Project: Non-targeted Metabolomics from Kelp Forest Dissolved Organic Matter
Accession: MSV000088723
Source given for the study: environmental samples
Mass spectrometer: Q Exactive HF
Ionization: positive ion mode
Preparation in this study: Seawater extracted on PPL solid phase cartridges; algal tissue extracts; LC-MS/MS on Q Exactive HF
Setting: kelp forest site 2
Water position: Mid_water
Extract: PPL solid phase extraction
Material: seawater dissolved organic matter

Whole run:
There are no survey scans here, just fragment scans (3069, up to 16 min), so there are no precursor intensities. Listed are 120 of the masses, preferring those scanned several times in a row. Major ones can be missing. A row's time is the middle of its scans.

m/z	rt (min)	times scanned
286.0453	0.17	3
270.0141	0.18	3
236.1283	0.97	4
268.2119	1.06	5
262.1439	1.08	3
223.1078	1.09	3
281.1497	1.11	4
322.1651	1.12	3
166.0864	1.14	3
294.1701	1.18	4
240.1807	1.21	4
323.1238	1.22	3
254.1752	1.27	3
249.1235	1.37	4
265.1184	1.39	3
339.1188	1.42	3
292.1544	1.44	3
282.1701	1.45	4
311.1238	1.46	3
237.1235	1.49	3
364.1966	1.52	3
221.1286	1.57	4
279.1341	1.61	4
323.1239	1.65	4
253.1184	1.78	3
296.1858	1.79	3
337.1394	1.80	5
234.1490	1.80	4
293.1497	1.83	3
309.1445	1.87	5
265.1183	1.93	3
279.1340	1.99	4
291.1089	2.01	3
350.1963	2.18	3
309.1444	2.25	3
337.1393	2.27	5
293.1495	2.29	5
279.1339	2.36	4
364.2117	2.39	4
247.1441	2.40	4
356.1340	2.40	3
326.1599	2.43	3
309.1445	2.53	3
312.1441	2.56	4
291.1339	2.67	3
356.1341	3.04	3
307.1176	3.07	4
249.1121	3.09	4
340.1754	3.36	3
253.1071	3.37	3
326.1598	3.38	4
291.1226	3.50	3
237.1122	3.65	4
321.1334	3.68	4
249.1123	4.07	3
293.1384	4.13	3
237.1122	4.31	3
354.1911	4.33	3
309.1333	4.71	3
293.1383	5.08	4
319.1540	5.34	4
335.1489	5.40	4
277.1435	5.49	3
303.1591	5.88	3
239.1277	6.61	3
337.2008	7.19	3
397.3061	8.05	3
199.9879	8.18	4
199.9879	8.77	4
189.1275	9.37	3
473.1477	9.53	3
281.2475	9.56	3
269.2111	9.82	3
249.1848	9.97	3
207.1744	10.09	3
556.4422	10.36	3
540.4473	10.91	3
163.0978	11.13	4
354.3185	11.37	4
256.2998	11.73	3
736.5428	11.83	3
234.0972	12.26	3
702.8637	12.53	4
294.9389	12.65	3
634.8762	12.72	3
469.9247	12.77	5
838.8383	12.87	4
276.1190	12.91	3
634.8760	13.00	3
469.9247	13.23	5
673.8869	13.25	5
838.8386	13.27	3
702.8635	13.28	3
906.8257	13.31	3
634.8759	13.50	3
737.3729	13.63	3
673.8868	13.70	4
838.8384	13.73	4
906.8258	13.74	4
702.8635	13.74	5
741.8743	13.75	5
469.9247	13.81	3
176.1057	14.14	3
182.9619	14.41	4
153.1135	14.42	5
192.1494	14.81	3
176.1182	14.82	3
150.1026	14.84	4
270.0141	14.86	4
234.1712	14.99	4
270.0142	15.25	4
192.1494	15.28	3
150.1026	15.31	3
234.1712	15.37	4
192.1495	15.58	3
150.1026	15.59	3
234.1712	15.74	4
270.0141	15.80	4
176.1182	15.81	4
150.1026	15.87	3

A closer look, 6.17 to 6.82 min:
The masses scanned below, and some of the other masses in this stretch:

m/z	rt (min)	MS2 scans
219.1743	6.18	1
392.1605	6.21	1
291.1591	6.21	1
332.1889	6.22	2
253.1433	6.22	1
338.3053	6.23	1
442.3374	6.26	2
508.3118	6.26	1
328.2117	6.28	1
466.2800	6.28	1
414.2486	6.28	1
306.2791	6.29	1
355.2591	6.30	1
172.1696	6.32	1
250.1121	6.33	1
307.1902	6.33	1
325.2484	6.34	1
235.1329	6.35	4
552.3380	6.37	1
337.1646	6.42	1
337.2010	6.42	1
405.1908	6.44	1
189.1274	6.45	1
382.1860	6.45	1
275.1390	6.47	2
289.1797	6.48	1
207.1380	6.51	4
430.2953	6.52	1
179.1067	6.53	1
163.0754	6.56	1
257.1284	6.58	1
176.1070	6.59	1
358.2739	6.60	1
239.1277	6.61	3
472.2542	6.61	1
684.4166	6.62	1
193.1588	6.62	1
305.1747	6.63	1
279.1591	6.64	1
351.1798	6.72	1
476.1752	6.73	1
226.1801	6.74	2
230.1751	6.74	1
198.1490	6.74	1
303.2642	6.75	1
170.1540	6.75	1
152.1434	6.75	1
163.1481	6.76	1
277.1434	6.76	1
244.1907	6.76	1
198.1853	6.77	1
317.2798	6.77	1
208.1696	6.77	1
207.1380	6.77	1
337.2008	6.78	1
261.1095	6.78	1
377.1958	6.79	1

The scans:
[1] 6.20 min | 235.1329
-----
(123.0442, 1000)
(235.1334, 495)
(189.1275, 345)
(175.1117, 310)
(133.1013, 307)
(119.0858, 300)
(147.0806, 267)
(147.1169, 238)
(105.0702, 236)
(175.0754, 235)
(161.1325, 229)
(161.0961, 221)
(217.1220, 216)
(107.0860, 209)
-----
Composition C14H19O3+; not identified further.
Peak assignments:
- 105.0702 C8H9+ loss of C6H10O3
- 107.0860 C8H11+ loss of C6H8O3
- 119.0858 C9H11+ loss of C5H8O3
- 123.0442 C7H7O2+ loss of C7H12O
- 133.1013 C10H13+ loss of C4H6O3
- 147.0806 C10H11O+ loss of C4H8O2
- 147.1169 C11H15+ loss of C3H4O3
- 161.0961 C11H13O+ loss of C3H6O2
- 161.1325 C12H17+ loss of C2H2O3
- 175.0754 C11H11O2+ loss of C3H8O
- 175.1117 C12H15O+ loss of C2H4O2
- 189.1275 C13H17O+ loss of CH2O2
- 217.1220 C14H17O2+ loss of H2O
- 235.1334 C14H19O3+ precursor

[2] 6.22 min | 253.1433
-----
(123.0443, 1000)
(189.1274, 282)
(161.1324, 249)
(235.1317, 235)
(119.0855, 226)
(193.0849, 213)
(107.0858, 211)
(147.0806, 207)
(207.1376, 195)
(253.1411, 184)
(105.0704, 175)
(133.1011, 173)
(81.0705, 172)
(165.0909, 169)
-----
C14H21O4+; most likely C14H20O4 as [M+H]+. No structure assigned.
Peak assignments:
- 81.0705 C6H9+ loss of C8H12O4
- 105.0704 C8H9+ loss of C6H12O4
- 107.0858 C8H11+ loss of C6H10O4
- 119.0855 C9H11+ loss of C5H10O4
- 123.0443 C7H7O2+ loss of C7H14O2
- 133.1011 C10H13+ loss of C4H8O4
- 147.0806 C10H11O+ loss of C4H10O3
- 161.1324 C12H17+ loss of C2H4O4
- 165.0909 C10H13O2+ loss of C4H8O2
- 189.1274 C13H17O+ loss of CH2O2 + H2O
- 207.1376 C13H19O2+ loss of CH2O2
- 253.1411 C14H21O4+ precursor

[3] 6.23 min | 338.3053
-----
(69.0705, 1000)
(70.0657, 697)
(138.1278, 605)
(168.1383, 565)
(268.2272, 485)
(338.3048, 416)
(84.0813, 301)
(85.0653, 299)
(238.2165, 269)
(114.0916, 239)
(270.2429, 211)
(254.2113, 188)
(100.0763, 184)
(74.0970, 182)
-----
Composition C21H40NO2+; not identified further.
Peak assignments:
- 69.0705 C5H9+
- 70.0657 C4H8N+
- 74.0970 C4H12N+
- 84.0813 C5H10N+
- 85.0653 C5H9O+
- 100.0763 C5H10NO+
- 114.0916 C6H12NO+
- 138.1278 C9H16N+
- 168.1383 C10H18NO+ loss of C11H22O
- 238.2165 C15H28NO+ loss of C6H12O
- 254.2113 C15H28NO2+ loss of C6H12
- 268.2272 C16H30NO2+ loss of C5H10
- 270.2429 C16H32NO2+ loss of C5H8
- 338.3048 C21H40NO2+ precursor

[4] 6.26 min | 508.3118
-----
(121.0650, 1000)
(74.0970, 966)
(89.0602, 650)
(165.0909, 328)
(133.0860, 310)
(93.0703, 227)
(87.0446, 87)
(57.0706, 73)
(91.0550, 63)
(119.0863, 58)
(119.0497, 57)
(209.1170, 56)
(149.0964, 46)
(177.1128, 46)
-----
Composition C24H46NO10+; not identified further. Class: Phenol ethers.
Peak assignments:
- 57.0706 C4H9+
- 87.0446 C4H7O2+
- 89.0602 C4H9O2+
- 91.0550 C7H7+
- 93.0703 C7H9+
- 119.0497 C8H7O+
- 119.0863 C9H11+
- 121.0650 C8H9O+
- 133.0860 C6H13O3+
- 149.0964 C10H13O+
- 165.0909 C10H13O2+
- 177.1128 C8H17O4+
- 209.1170 C12H17O3+

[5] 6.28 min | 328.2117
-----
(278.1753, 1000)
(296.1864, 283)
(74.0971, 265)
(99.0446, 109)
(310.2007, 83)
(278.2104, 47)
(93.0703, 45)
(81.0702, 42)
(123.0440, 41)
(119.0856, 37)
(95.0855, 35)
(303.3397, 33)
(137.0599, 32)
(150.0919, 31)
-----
Composition C17H30NO5+; not identified further.
Peak assignments:
- 74.0971 C4H12N+
- 81.0702 C6H9+
- 93.0703 C7H9+
- 99.0446 C5H7O2+
- 123.0440 C7H7O2+
- 278.1753 C16H24NO3+
- 296.1864 C16H26NO4+ loss of CH4O

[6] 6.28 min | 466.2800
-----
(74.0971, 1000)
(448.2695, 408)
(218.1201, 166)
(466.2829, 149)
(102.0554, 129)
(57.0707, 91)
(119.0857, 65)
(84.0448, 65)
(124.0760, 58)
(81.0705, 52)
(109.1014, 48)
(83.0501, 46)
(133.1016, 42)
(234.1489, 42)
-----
Tentative composition C25H40NO7+.
Peak assignments:
- 57.0707 C4H9+
- 74.0971 C4H12N+
- 81.0705 C6H9+
- 83.0501 C5H7O+
- 84.0448 C4H6NO+
- 102.0554 C4H8NO2+
- 109.1014 C8H13+
- 119.0857 C9H11+
- 124.0760 C7H10NO+
- 133.1016 C10H13+
- 234.1489 C14H20NO2+
- 448.2695 C25H38NO6+ loss of H2O
- 466.2829 C25H40NO7+ precursor

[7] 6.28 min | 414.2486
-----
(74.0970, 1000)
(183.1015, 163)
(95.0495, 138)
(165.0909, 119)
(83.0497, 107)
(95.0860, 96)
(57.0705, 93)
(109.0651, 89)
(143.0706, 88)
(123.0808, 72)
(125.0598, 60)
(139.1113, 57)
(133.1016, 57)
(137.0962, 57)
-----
Composition C21H36NO7+; not identified further.
Peak assignments:
- 57.0705 C4H9+
- 74.0970 C4H12N+
- 83.0497 C5H7O+
- 95.0495 C6H7O+
- 95.0860 C7H11+
- 109.0651 C7H9O+
- 123.0808 C8H11O+
- 125.0598 C7H9O2+
- 133.1016 C10H13+
- 137.0962 C9H13O+
- 139.1113 C9H15O+
- 143.0706 C7H11O3+
- 165.0909 C10H13O2+
- 183.1015 C10H15O3+

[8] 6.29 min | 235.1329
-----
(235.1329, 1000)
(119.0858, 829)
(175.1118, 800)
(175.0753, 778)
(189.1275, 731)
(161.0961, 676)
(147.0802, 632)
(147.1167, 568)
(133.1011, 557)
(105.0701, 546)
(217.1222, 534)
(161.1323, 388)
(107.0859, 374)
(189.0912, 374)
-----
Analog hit: Terrecyclic Acid | C=C1C(=O)CC2C3CCC(C(=O)O)C12CC3(C)C | [M+H]+ | delta -14.0157 | -CH2. So [M+H]+ of C14H18O3. The formula is firmer than the structure.
Peak assignments:
- 105.0701 C8H9+ loss of C6H10O3
- 107.0859 C8H11+ loss of C6H8O3
- 119.0858 C9H11+ loss of C5H8O3
- 133.1011 C10H13+ loss of C4H6O3
- 147.0802 C10H11O+ loss of C4H8O2
- 147.1167 C11H15+ loss of C3H4O3
- 161.0961 C11H13O+ loss of C3H6O2
- 161.1323 C12H17+ loss of C2H2O3
- 175.0753 C11H11O2+ loss of C3H8O
- 175.1118 C12H15O+ loss of C2H4O2
- 189.1275 C13H17O+ loss of CH2O2
- 217.1222 C14H17O2+ loss of H2O
- 235.1329 C14H19O3+ precursor

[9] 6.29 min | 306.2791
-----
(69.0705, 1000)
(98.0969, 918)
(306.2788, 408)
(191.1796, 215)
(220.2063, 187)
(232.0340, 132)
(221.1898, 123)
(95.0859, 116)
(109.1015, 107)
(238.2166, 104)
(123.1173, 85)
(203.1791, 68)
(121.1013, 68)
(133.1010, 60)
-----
Composition C20H36NO+; not identified further.
Peak assignments:
- 69.0705 C5H9+
- 95.0859 C7H11+
- 98.0969 C6H12N+
- 109.1015 C8H13+ loss of C12H23NO
- 121.1013 C9H13+ loss of C11H23NO
- 123.1173 C9H15+ loss of C11H21NO
- 133.1010 C10H13+ loss of C10H23NO
- 191.1796 C14H23+ loss of C6H13NO
- 203.1791 C15H23+ loss of C5H13NO
- 220.2063 C15H26N+ loss of C5H10O
- 221.1898 C15H25O+ loss of C5H11N
- 238.2166 C15H28NO+ loss of C5H8
- 306.2788 C20H36NO+ precursor

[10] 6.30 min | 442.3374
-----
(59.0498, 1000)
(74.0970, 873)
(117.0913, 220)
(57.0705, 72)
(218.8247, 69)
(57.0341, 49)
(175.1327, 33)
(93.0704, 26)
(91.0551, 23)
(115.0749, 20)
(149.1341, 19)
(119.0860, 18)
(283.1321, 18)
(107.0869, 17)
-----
Composition C21H48NO8+; not identified further. Class: Organooxygen compounds.
Peak assignments:
- 57.0341 C3H5O+
- 57.0705 C4H9+
- 59.0498 C3H7O+
- 117.0913 C6H13O2+

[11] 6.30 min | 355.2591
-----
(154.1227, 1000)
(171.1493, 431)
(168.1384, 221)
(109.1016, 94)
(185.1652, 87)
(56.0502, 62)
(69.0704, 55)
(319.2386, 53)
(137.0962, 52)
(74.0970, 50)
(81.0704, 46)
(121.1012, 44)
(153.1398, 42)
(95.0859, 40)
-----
C19H35N2O4+; most likely C19H34N2O4 as [M+H]+. No structure assigned.
Peak assignments:
- 56.0502 C3H6N+
- 69.0704 C5H9+
- 74.0970 C4H12N+
- 81.0704 C6H9+
- 109.1016 C8H13+
- 121.1012 C9H13+
- 137.0962 C9H13O+
- 153.1398 C9H17N2+
- 154.1227 C9H16NO+
- 168.1384 C10H18NO+ loss of C9H17NO3
- 171.1493 C9H19N2O+ loss of C10H16O3
- 185.1652 C10H21N2O+ loss of C9H14O3
- 319.2386 C19H31N2O2+ loss of 2 H2O

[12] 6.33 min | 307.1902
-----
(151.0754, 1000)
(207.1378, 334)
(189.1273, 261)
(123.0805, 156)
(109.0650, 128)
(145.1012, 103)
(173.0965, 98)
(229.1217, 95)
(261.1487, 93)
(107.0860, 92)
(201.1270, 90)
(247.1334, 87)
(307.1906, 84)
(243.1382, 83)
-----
Composition C18H27O4+; not identified further.
Peak assignments:
- 107.0860 C8H11+
- 109.0650 C7H9O+ loss of C11H18O3
- 123.0805 C8H11O+ loss of C10H16O3
- 145.1012 C11H13+ loss of C7H14O4
- 151.0754 C9H11O2+ loss of C9H16O2
- 173.0965 C12H13O+ loss of C6H14O3
- 189.1273 C13H17O+ loss of C5H10O3
- 207.1378 C13H19O2+ loss of C5H8O2
- 243.1382 C16H19O2+
- 247.1334 C15H19O3+ loss of C3H8O
- 261.1487 C16H21O3+ loss of C2H6O
- 307.1906 C18H27O4+ precursor

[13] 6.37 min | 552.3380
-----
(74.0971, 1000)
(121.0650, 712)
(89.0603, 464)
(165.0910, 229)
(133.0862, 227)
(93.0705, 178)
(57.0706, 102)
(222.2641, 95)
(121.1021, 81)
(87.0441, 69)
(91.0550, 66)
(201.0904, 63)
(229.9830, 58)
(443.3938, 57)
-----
Composition C26H50NO11+; not identified further. Class: Phenol ethers.
Peak assignments:
- 57.0706 C4H9+
- 87.0441 C4H7O2+
- 89.0603 C4H9O2+
- 91.0550 C7H7+
- 93.0705 C7H9+
- 121.0650 C8H9O+
- 121.1021 C9H13+
- 133.0862 C6H13O3+
- 165.0910 C10H13O2+

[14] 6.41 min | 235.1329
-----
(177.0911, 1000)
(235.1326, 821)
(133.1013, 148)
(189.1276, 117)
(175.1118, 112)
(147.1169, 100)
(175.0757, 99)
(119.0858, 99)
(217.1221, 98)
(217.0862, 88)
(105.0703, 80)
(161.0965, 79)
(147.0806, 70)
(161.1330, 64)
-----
Composition C14H19O3+; not identified further.
Peak assignments:
- 105.0703 C8H9+ loss of C6H10O3
- 119.0858 C9H11+ loss of C5H8O3
- 133.1013 C10H13+ loss of C4H6O3
- 147.0806 C10H11O+ loss of C4H8O2
- 147.1169 C11H15+ loss of C3H4O3
- 161.0965 C11H13O+ loss of C3H6O2
- 161.1330 C12H17+ loss of C2H2O3
- 175.0757 C11H11O2+ loss of C3H8O
- 175.1118 C12H15O+ loss of C2H4O2
- 177.0911 C11H13O2+ loss of C3H6O
- 189.1276 C13H17O+ loss of CH2O2
- 217.1221 C14H17O2+ loss of H2O
- 235.1326 C14H19O3+ precursor

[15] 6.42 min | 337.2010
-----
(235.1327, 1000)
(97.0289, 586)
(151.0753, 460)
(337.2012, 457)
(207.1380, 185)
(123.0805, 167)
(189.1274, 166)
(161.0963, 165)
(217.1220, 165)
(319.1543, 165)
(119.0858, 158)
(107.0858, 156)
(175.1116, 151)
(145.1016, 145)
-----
Composition C19H29O5+; not identified further.
Peak assignments:
- 97.0289 C5H5O2+
- 107.0858 C8H11+
- 119.0858 C9H11+
- 123.0805 C8H11O+
- 145.1016 C11H13+ loss of C8H16O5
- 151.0753 C9H11O2+ loss of C10H18O3
- 161.0963 C11H13O+ loss of C8H16O4
- 175.1116 C12H15O+ loss of C7H14O4
- 189.1274 C13H17O+ loss of C6H12O4
- 207.1380 C13H19O2+ loss of C6H10O3
- 217.1220 C14H17O2+ loss of C5H12O3
- 235.1327 C14H19O3+ loss of C5H10O2
- 337.2012 C19H29O5+ precursor

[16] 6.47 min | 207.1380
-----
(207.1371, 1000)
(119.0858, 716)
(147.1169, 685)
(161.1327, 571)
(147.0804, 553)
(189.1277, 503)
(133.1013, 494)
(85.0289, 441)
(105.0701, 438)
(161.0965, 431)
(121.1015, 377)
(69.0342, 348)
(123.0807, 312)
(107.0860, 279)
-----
Composition C13H19O2+; not identified further.
Peak assignments:
- 69.0342 C4H5O+ loss of C9H14O
- 85.0289 C4H5O2+ loss of C9H14
- 105.0701 C8H9+ loss of C5H10O2
- 107.0860 C8H11+ loss of C5H8O2
- 119.0858 C9H11+ loss of C4H8O2
- 121.1015 C9H13+ loss of C4H6O2
- 123.0807 C8H11O+ loss of C5H8O
- 133.1013 C10H13+ loss of C3H6O2
- 147.0804 C10H11O+ loss of C3H8O
- 147.1169 C11H15+ loss of C2H4O2
- 161.0965 C11H13O+ loss of C2H6O
- 161.1327 C12H17+ loss of CH2O2
- 189.1277 C13H17O+ loss of H2O
- 207.1371 C13H19O2+ precursor

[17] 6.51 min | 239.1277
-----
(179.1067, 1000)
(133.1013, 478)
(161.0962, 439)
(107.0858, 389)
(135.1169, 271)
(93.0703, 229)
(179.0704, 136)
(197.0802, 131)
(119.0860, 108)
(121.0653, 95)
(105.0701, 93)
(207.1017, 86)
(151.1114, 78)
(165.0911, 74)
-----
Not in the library, but it fragments like Loliolide (CC1(C)CC(O)CC2(C)OC(=O)C=C12) offset by +42.0106 = +C2H2O. Likely C13H18O4, observed as [M+H]+. Likely change: an acetyl group added. The link is tentative.
Peak assignments:
- 93.0703 C7H9+ loss of C6H10O4
- 105.0701 C8H9+ loss of C5H10O4
- 107.0858 C8H11+ loss of C5H8O4
- 119.0860 C9H11+ loss of C4H8O4
- 121.0653 C8H9O+ loss of C5H10O3
- 133.1013 C10H13+ loss of C3H6O4
- 135.1169 C10H15+ loss of C3H4O4
- 151.1114 C10H15O+ loss of C3H4O3
- 161.0962 C11H13O+ loss of C2H6O3
- 165.0911 C10H13O2+ loss of C3H6O2
- 179.0704 C10H11O3+ loss of C3H8O
- 179.1067 C11H15O2+ loss of C2H4O2

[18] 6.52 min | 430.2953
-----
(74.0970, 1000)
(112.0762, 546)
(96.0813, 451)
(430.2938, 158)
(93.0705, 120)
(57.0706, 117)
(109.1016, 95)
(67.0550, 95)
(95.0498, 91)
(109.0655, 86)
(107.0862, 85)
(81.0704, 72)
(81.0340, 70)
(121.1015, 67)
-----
Composition C26H40NO4+; not identified further.
Peak assignments:
- 57.0706 C4H9+
- 67.0550 C5H7+
- 74.0970 C4H12N+
- 81.0340 C5H5O+
- 81.0704 C6H9+
- 93.0705 C7H9+
- 95.0498 C6H7O+
- 96.0813 C6H10N+
- 107.0862 C8H11+
- 109.0655 C7H9O+
- 109.1016 C8H13+
- 112.0762 C6H10NO+
- 121.1015 C9H13+
- 430.2938 C26H40NO4+ precursor

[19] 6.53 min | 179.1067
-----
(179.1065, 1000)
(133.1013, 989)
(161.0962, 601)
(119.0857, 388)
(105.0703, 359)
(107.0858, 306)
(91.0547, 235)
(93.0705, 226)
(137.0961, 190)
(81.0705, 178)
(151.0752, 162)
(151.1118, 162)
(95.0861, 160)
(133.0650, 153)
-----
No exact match. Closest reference: Dihydrojasmonic Acid, CCCCCC1C(=O)CCC1CC(=O)O ([M+H-2H2O]+ 177.1274), shifted by +1.9793 (+O -CH2). That gives C11H15O2+. The scaffold is a hypothesis.
Peak assignments:
- 81.0705 C6H9+ loss of C5H6O2
- 91.0547 C7H7+ loss of C4H8O2
- 93.0705 C7H9+ loss of C4H6O2
- 95.0861 C7H11+ loss of C4H4O2
- 105.0703 C8H9+ loss of C3H6O2
- 107.0858 C8H11+ loss of C3H4O2
- 119.0857 C9H11+ loss of C2H4O2
- 133.0650 C9H9O+ loss of C2H6O
- 133.1013 C10H13+ loss of CH2O2
- 137.0961 C9H13O+ loss of C2H2O
- 151.0752 C9H11O2+ loss of C2H4
- 151.1118 C10H15O+ loss of CO
- 161.0962 C11H13O+ loss of H2O
- 179.1065 C11H15O2+ precursor

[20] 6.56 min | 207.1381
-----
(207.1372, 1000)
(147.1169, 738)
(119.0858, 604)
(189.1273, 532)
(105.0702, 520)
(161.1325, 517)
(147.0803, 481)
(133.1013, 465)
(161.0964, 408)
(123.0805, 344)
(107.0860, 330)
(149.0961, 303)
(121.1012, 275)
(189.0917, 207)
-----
Composition C13H19O2+; not identified further.
Peak assignments:
- 105.0702 C8H9+ loss of C5H10O2
- 107.0860 C8H11+ loss of C5H8O2
- 119.0858 C9H11+ loss of C4H8O2
- 121.1012 C9H13+ loss of C4H6O2
- 123.0805 C8H11O+ loss of C5H8O
- 133.1013 C10H13+ loss of C3H6O2
- 147.0803 C10H11O+ loss of C3H8O
- 147.1169 C11H15+ loss of C2H4O2
- 149.0961 C10H13O+ loss of C3H6O
- 161.0964 C11H13O+ loss of C2H6O
- 161.1325 C12H17+ loss of CH2O2
- 189.1273 C13H17O+ loss of H2O
- 207.1372 C13H19O2+ precursor

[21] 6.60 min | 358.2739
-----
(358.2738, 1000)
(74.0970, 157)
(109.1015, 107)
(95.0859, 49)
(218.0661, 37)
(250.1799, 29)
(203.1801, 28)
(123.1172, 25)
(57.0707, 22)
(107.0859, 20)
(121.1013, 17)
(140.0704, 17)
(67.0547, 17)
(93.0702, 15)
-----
Composition C23H36NO2+; not identified further.
Peak assignments:
- 57.0707 C4H9+
- 67.0547 C5H7+
- 74.0970 C4H12N+
- 93.0702 C7H9+
- 95.0859 C7H11+
- 107.0859 C8H11+
- 109.1015 C8H13+
- 121.1013 C9H13+
- 123.1172 C9H15+
- 140.0704 C7H10NO2+
- 203.1801 C15H23+ loss of C8H13NO2
- 250.1799 C15H24NO2+ loss of C8H12
- 358.2738 C23H36NO2+ precursor

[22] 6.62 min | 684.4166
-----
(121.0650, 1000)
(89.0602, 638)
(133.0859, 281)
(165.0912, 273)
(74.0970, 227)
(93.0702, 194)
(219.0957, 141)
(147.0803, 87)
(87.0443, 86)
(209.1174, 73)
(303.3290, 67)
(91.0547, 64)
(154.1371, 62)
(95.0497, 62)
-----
Composition C32H62NO14+; not identified further.
Peak assignments:
- 87.0443 C4H7O2+
- 89.0602 C4H9O2+
- 91.0547 C7H7+
- 93.0702 C7H9+
- 95.0497 C6H7O+
- 121.0650 C8H9O+
- 133.0859 C6H13O3+
- 147.0803 C10H11O+
- 165.0912 C10H13O2+
- 209.1174 C12H17O3+

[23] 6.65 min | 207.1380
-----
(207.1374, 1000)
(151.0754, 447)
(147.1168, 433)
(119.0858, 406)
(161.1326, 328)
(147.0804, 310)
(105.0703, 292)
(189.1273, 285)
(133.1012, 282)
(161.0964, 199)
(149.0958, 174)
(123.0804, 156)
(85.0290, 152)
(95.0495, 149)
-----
Composition C13H19O2+; not identified further.
Peak assignments:
- 85.0290 C4H5O2+ loss of C9H14
- 95.0495 C6H7O+ loss of C7H12O
- 105.0703 C8H9+ loss of C5H10O2
- 119.0858 C9H11+ loss of C4H8O2
- 123.0804 C8H11O+ loss of C5H8O
- 133.1012 C10H13+ loss of C3H6O2
- 147.0804 C10H11O+ loss of C3H8O
- 147.1168 C11H15+ loss of C2H4O2
- 149.0958 C10H13O+ loss of C3H6O
- 151.0754 C9H11O2+ loss of C4H8
- 161.0964 C11H13O+ loss of C2H6O
- 161.1326 C12H17+ loss of CH2O2
- 189.1273 C13H17O+ loss of H2O
- 207.1374 C13H19O2+ precursor

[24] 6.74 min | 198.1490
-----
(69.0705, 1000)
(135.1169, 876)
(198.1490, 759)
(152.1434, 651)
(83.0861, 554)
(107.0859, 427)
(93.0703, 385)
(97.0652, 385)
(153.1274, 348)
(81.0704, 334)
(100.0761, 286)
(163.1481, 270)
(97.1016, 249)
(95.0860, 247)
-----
Tentative composition C11H20NO2+.
Peak assignments:
- 69.0705 C5H9+ loss of C6H11NO2
- 81.0704 C6H9+ loss of C5H11NO2
- 83.0861 C6H11+ loss of C5H9NO2
- 93.0703 C7H9+ loss of C4H11NO2
- 95.0860 C7H11+ loss of C4H9NO2
- 97.0652 C6H9O+ loss of C5H11NO
- 97.1016 C7H13+ loss of C4H7NO2
- 100.0761 C5H10NO+ loss of C6H10O
- 107.0859 C8H11+ loss of C3H9NO2
- 135.1169 C10H15+ loss of CH5NO2
- 152.1434 C10H18N+ loss of CH2O2
- 153.1274 C10H17O+ loss of CH3NO
- 198.1490 C11H20NO2+ precursor

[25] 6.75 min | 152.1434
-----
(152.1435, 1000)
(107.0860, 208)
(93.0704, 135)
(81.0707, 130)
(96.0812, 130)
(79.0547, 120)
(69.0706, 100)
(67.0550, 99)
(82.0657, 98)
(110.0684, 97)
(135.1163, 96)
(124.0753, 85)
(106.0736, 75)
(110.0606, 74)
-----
Composition C10H18N+; not identified further.
Peak assignments:
- 67.0550 C5H7+ loss of C5H11N
- 69.0706 C5H9+ loss of C5H9N
- 79.0547 C6H7+ loss of C4H11N
- 81.0707 C6H9+ loss of C4H9N
- 82.0657 C5H8N+ loss of C5H10
- 93.0704 C7H9+ loss of C3H9N
- 96.0812 C6H10N+ loss of C4H8
- 107.0860 C8H11+ loss of C2H7N
- 135.1163 C10H15+ loss of NH3
- 152.1435 C10H18N+ precursor

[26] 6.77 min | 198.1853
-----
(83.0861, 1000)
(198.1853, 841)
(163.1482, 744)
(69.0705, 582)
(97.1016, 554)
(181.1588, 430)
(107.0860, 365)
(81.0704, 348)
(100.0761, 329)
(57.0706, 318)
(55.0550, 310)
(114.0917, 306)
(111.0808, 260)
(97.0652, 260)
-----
Composition C12H24NO+; not identified further.
Peak assignments:
- 55.0550 C4H7+ loss of C8H17NO
- 57.0706 C4H9+ loss of C8H15NO
- 69.0705 C5H9+ loss of C7H15NO
- 81.0704 C6H9+ loss of C6H15NO
- 83.0861 C6H11+ loss of C6H13NO
- 97.0652 C6H9O+ loss of C6H15N
- 97.1016 C7H13+ loss of C5H11NO
- 100.0761 C5H10NO+ loss of C7H14
- 107.0860 C8H11+
- 111.0808 C7H11O+ loss of C5H13N
- 114.0917 C6H12NO+ loss of C6H12
- 163.1482 C12H19+ loss of H2O + NH3
- 181.1588 C12H21O+ loss of NH3
- 198.1853 C12H24NO+ precursor

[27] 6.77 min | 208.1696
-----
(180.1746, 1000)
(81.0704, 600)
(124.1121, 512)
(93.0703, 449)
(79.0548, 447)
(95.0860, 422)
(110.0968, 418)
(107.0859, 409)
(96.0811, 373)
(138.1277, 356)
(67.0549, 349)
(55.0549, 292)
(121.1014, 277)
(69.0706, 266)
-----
Composition C13H22NO+; not identified further.
Peak assignments:
- 55.0549 C4H7+ loss of C9H15NO
- 67.0549 C5H7+ loss of C8H15NO
- 69.0706 C5H9+ loss of C8H13NO
- 79.0548 C6H7+ loss of C7H15NO
- 81.0704 C6H9+ loss of C7H13NO
- 93.0703 C7H9+ loss of C6H13NO
- 95.0860 C7H11+ loss of C6H11NO
- 96.0811 C6H10N+ loss of C7H12O
- 107.0859 C8H11+ loss of C5H11NO
- 110.0968 C7H12N+ loss of C6H10O
- 121.1014 C9H13+ loss of C4H9NO
- 124.1121 C8H14N+ loss of C5H8O
- 138.1277 C9H16N+ loss of C4H6O
- 180.1746 C12H22N+ loss of CO

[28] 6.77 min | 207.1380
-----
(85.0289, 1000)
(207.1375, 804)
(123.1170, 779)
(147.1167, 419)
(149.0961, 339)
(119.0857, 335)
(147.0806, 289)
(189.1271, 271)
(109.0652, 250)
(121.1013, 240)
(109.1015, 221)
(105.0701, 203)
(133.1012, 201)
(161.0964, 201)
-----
Composition C13H19O2+; not identified further.
Peak assignments:
- 85.0289 C4H5O2+ loss of C9H14
- 105.0701 C8H9+ loss of C5H10O2
- 109.0652 C7H9O+ loss of C6H10O
- 109.1015 C8H13+ loss of C5H6O2
- 119.0857 C9H11+ loss of C4H8O2
- 121.1013 C9H13+ loss of C4H6O2
- 123.1170 C9H15+ loss of C4H4O2
- 133.1012 C10H13+ loss of C3H6O2
- 147.0806 C10H11O+ loss of C3H8O
- 147.1167 C11H15+ loss of C2H4O2
- 149.0961 C10H13O+ loss of C3H6O
- 161.0964 C11H13O+ loss of C2H6O
- 189.1271 C13H17O+ loss of H2O
- 207.1375 C13H19O2+ precursor

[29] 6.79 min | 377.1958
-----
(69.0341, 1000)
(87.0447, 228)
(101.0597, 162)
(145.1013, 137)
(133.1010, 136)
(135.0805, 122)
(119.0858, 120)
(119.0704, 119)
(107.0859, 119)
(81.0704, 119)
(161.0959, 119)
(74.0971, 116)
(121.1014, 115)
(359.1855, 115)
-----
Composition C21H29O6+; not identified further.
Peak assignments:
- 69.0341 C4H5O+
- 81.0704 C6H9+
- 87.0447 C4H7O2+
- 101.0597 C5H9O2+
- 107.0859 C8H11+
- 119.0704 C5H11O3+
- 119.0858 C9H11+
- 121.1014 C9H13+
- 133.1010 C10H13+
- 135.0805 C9H11O+
- 145.1013 C11H13+
- 161.0959 C11H13O+
- 359.1855 C21H27O5+ loss of H2O

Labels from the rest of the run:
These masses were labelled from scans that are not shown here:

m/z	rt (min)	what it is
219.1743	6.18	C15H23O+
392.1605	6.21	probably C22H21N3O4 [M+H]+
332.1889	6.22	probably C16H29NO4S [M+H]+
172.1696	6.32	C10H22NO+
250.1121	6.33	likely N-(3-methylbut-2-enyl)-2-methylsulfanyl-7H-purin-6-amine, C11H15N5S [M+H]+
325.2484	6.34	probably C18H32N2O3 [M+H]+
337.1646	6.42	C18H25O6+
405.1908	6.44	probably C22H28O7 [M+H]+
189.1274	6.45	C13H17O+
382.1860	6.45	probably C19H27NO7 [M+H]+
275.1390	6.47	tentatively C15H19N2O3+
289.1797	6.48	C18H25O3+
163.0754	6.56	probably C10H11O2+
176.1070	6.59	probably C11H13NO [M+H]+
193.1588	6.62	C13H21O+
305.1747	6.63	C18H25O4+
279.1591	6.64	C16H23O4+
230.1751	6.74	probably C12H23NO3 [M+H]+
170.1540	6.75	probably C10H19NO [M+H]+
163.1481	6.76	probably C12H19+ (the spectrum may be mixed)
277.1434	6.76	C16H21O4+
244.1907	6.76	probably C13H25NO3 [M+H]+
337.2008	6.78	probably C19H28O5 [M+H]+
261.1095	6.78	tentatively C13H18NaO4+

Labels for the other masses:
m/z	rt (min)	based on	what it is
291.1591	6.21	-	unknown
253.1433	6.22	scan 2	probably C14H20O4 [M+H]+
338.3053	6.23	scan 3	C21H40NO2+
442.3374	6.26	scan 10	C21H48NO8+
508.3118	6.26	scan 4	C24H46NO10+
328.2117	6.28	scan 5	C17H30NO5+
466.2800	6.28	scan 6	tentatively C25H40NO7+
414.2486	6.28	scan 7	C21H36NO7+
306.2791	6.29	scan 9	C20H36NO+
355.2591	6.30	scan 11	probably C19H34N2O4 [M+H]+
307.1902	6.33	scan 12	C18H27O4+
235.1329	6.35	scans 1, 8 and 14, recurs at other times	probably C14H18O3 [M+H]+ (perhaps background, or a peak's tail)
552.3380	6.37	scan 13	C26H50NO11+
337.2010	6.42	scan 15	C19H29O5+
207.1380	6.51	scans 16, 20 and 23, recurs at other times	C13H19O2+ (perhaps background, or a peak's tail)
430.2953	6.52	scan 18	C26H40NO4+
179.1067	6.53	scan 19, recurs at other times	C11H15O2+ (perhaps background, or a peak's tail)
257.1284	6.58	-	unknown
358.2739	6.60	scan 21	C23H36NO2+
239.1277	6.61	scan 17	probably C13H18O4 [M+H]+
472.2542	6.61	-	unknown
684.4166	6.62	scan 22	C32H62NO14+
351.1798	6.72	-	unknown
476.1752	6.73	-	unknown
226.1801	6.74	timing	probably [M+H-H2O]+ of the molecule that gives 244.1907 (C13H25NO3)
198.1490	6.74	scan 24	tentatively C11H20NO2+
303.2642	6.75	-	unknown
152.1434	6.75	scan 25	C10H18N+
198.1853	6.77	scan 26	C12H24NO+
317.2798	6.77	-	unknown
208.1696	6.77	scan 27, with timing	probably [M+H-2H2O]+ of the molecule that gives 244.1907 (C13H25NO3)
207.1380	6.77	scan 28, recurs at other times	C13H19O2+ (perhaps background, or a peak's tail)
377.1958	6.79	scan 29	C21H29O6+

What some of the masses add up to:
- At 6.76 min, 3 masses probably come from one molecule, C13H25NO3: 244.1907 [M+H]+, 226.1801 [M+H-H2O]+ and 208.1696 [M+H-2H2O]+.